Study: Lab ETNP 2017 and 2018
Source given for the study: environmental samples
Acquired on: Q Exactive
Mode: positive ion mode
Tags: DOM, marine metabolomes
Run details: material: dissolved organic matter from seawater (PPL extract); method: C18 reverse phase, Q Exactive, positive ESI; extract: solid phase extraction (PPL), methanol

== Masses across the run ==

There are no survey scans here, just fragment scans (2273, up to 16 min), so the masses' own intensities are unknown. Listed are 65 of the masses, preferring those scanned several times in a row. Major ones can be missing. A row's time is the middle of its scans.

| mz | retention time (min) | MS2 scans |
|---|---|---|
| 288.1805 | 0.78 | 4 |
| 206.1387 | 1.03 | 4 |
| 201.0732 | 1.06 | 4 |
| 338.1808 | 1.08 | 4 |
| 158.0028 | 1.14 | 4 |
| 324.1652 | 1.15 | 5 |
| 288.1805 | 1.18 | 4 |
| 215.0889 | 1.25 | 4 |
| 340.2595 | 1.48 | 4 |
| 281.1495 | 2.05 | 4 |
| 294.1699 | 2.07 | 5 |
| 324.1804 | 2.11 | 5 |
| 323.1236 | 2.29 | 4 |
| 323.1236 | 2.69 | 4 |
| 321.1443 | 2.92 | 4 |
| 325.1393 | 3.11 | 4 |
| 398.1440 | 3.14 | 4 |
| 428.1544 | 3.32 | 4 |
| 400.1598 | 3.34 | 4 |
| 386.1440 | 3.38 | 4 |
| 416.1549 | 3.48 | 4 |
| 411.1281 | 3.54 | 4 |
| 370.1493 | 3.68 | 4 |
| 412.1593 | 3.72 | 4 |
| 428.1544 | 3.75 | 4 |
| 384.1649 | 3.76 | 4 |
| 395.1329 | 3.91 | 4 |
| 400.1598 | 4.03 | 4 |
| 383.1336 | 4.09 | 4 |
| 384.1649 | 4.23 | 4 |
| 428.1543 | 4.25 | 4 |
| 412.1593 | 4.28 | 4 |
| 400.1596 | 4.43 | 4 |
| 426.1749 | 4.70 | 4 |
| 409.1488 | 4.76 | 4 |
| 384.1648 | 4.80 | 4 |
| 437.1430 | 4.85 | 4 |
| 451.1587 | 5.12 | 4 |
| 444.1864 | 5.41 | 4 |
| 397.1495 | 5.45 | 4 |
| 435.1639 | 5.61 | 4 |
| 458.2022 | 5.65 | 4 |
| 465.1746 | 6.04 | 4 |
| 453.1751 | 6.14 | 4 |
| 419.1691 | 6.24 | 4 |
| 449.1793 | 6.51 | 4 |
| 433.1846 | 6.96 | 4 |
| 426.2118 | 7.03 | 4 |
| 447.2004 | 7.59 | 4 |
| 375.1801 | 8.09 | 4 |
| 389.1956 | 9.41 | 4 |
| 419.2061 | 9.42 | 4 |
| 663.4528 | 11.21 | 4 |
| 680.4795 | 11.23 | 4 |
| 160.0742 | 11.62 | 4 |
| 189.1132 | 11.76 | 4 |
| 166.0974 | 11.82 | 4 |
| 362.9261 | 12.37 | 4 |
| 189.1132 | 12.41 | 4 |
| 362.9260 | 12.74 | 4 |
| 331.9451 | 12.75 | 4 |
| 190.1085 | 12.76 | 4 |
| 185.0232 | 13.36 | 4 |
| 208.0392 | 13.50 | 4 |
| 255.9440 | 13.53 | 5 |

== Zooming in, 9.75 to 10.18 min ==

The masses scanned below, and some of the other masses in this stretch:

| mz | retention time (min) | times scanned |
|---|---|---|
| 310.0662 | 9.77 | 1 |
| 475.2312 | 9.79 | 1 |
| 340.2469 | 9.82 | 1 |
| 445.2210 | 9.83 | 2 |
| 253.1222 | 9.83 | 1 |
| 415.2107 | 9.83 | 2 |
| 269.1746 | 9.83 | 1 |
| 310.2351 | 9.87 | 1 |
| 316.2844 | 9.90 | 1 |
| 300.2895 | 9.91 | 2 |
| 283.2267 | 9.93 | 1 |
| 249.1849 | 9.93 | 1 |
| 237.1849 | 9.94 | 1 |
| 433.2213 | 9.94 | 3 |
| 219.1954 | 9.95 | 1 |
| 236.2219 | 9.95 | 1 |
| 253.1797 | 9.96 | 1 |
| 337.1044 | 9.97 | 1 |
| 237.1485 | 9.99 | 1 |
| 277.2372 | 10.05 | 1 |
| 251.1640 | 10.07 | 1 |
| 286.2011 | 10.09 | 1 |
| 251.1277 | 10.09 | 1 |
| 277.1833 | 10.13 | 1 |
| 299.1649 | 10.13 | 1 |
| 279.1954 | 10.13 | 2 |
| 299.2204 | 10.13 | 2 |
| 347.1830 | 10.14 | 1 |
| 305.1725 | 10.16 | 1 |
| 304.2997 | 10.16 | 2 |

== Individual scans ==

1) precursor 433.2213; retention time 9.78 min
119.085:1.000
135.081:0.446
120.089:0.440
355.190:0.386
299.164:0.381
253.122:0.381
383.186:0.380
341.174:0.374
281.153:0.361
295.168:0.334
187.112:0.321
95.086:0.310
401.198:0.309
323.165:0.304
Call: By mass alone: 135.081 C9H11O+, 119.085 C9H11+, 95.086 C7H11+. No confident formula. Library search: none.

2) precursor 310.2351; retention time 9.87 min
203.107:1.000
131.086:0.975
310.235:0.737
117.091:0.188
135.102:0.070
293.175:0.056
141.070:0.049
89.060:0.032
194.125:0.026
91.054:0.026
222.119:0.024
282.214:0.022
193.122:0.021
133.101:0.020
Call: Likely formula C16H33NO3 ([M+Na]+, ion C16H33NNaO3+). Likely class: Fatty Acyls. This ion alone may not settle the call.
Annotated peaks: m/z 117.091 C6H13O2+; m/z 131.086 C10H11+; m/z 135.102 C6H15O3+; m/z 310.235 C16H33NNaO3+ precursor

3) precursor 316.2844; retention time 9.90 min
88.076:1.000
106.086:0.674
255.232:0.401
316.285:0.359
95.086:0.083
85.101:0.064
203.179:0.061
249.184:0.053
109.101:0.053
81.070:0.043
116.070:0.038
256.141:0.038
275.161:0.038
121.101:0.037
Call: Likely N,N-bis(2-hydroxyethyl)tetradecanamide, CCCCCCCCCCCCCC(=O)N(CCO)CCO or a close isomer (C18H37NO3, [M+H]+).
Annotated peaks: m/z 81.070 C6H9+; m/z 85.101 C6H13+; m/z 88.076 C4H10NO+; m/z 95.086 C7H11+; m/z 106.086 C4H12NO2+; m/z 109.101 C8H13+; m/z 203.179 C15H23+; m/z 255.232 C16H31O2+ loss of C2H7NO; m/z 316.285 C18H38NO3+ precursor

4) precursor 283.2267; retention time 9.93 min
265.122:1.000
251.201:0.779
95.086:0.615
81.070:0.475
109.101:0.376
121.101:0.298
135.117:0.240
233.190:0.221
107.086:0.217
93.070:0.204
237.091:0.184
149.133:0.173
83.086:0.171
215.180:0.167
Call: The ion is C17H31O3+.
Annotated peaks: m/z 81.070 C6H9+; m/z 83.086 C6H11+; m/z 93.070 C7H9+; m/z 95.086 C7H11+; m/z 107.086 C8H11+; m/z 109.101 C8H13+; m/z 121.101 C9H13+; m/z 135.117 C10H15+; m/z 149.133 C11H17+; m/z 215.180 C16H23+; m/z 233.190 C16H25O+; m/z 251.201 C16H27O2+ loss of CH4O

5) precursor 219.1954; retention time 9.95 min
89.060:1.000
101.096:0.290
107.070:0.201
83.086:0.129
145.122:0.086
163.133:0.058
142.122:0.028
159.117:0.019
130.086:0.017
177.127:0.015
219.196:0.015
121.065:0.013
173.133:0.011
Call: [M+H]+ of C12H26O3, probably 1-[2-(2-butoxyethoxy)ethoxy]butane, CCCCOCCOCCOCCCC. Likely class: Organooxygen compounds.
Annotated peaks: m/z 83.086 C6H11+; m/z 101.096 C6H13O+; m/z 107.070 C4H11O3+; m/z 145.122 C8H17O2+ loss of C4H10O; m/z 163.133 C8H19O3+ loss of C4H8; m/z 219.196 C12H27O3+ precursor
Ranked candidates for C12H26O3 [M+H]+: 1-[2-(2-butoxyethoxy)ethoxy]butane, CCCCOCCOCCOCCCC, p=0.72; something else, p=0.28

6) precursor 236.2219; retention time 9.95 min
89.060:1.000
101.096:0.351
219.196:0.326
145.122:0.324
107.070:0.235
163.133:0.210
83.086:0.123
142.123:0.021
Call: Appears at about the same time as scan 5, and the two masses fit one molecule, C12H26O3, as [M+H]+ there and [M+NH4]+ here. [M+NH4]+ of C12H26O3, probably 1-[2-(2-butoxyethoxy)ethoxy]butane, CCCCOCCOCCOCCCC.
Annotated peaks: m/z 83.086 C6H11+; m/z 101.096 C6H13O+; m/z 107.070 C4H11O3+; m/z 163.133 C8H19O3+ loss of C4H11N; m/z 219.196 C12H27O3+ loss of NH3
Ranked candidates for C12H26O3 [M+NH4]+: 1-[2-(2-butoxyethoxy)ethoxy]butane, CCCCOCCOCCOCCCC, p=0.80; something else, p=0.20

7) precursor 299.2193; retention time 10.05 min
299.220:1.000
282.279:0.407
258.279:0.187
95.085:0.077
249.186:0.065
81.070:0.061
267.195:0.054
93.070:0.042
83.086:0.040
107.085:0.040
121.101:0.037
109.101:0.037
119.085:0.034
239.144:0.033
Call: The ion is C15H32NaO4+. This ion alone may not settle the call.

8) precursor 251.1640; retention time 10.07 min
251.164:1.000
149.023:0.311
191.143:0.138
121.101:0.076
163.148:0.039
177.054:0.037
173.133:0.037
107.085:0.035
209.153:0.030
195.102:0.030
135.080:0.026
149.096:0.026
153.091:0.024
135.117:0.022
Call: Likely formula C15H22O3 ([M+H]+, ion C15H23O3+).

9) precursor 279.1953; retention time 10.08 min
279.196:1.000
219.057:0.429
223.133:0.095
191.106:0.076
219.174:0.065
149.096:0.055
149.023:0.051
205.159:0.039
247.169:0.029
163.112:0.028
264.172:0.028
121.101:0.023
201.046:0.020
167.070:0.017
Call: Likely formula C17H26O3 ([M+H]+, ion C17H27O3+).

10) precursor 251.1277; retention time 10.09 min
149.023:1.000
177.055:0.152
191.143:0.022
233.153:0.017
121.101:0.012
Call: Likely formula C14H18O4 ([M+H]+, ion C14H19O4+). Likely class: Benzene and substituted derivatives.
Annotated peaks: m/z 149.023 C8H5O3+; m/z 177.055 C10H9O3+ loss of C4H10O
Ranked candidates for C14H18O4 [M+H]+: 2-O-butyl 1-O-ethyl benzene-1,2-dicarboxylate, CCCCOC(=O)c1ccccc1C(=O)OCC, p=0.26; something else, p=0.74

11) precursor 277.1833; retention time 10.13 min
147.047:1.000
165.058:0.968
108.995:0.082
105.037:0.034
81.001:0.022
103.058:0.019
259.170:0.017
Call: Candidate ion formulas, none certain: C14H29O3S+, score 0.75. If right, neutral C14H28O3S, [M+H]+. If C14H29O3S+: assigned ions: 165.058 C6H13O3S+, 147.047 C6H11O2S+, 108.995 C2H5O3S+. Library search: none.

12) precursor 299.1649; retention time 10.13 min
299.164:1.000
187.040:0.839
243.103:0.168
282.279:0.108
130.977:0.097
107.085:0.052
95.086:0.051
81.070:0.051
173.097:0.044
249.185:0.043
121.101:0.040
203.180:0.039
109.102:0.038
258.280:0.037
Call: Tentative composition C19H23O3+.
Annotated peaks: m/z 81.070 C6H9+; m/z 95.086 C7H11+; m/z 107.085 C8H11+; m/z 109.102 C8H13+; m/z 121.101 C9H13+; m/z 173.097 C12H13O+; m/z 187.040 C11H7O3+; m/z 299.164 C19H23O3+ precursor

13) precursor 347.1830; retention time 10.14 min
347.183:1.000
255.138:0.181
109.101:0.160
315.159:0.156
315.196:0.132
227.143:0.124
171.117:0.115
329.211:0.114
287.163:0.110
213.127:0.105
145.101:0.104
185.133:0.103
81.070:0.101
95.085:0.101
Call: Tentative composition C18H28NaO5+. A better scan would help confirm this.
Annotated peaks: m/z 81.070 C6H9+; m/z 95.085 C7H11+; m/z 109.101 C8H13+; m/z 145.101 C11H13+; m/z 171.117 C13H15+; m/z 185.133 C14H17+; m/z 213.127 C15H17O+; m/z 227.143 C16H19O+; m/z 255.138 C17H19O2+; m/z 347.183 C18H28NaO5+ precursor

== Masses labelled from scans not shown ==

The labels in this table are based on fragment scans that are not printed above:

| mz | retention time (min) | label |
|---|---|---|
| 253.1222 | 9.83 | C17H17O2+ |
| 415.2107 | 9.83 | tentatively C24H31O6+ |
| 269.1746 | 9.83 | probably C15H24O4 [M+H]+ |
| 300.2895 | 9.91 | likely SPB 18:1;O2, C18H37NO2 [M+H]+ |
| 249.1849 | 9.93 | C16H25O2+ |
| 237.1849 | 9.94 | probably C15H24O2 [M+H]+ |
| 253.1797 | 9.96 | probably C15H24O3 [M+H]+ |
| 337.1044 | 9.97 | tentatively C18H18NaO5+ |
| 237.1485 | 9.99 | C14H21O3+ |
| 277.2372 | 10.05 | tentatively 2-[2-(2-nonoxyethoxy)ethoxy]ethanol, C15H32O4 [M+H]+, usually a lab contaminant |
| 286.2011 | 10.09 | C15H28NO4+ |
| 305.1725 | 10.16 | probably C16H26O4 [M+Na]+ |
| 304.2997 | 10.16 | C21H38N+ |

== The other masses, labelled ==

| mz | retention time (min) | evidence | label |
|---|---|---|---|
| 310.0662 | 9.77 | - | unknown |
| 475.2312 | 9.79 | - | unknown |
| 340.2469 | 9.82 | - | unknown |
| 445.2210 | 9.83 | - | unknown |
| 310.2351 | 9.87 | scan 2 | probably C16H33NO3 [M+Na]+ |
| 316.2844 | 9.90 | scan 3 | likely N,N-bis(2-hydroxyethyl)tetradecanamide or an isomer, C18H37NO3 [M+H]+, usually a lab contaminant |
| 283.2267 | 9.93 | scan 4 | C17H31O3+ |
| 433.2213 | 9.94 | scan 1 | unknown |
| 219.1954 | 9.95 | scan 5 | likely 1-[2-(2-butoxyethoxy)ethoxy]butane, C12H26O3 [M+H]+, usually a lab contaminant |
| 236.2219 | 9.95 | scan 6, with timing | probably [M+NH4]+ of the molecule that gives 219.1954 (likely 1-[2-(2-butoxyethoxy)ethoxy]butane), usually a lab contaminant |
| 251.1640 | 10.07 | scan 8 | probably C15H22O3 [M+H]+ |
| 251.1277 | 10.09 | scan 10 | probably C14H18O4 [M+H]+ |
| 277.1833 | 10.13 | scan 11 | unknown |
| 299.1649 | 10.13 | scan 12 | tentatively C19H23O3+ |
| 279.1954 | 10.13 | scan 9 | probably C17H26O3 [M+H]+ |
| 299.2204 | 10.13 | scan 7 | probably C15H32NaO4+ |
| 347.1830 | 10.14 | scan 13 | tentatively C18H28NaO5+ |

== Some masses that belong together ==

- At 9.95 min, 2 masses probably come from one molecule, likely 1-[2-(2-butoxyethoxy)ethoxy]butane (C12H26O3), usually a lab contaminant: 219.1954 [M+H]+ and 236.2219 [M+NH4]+.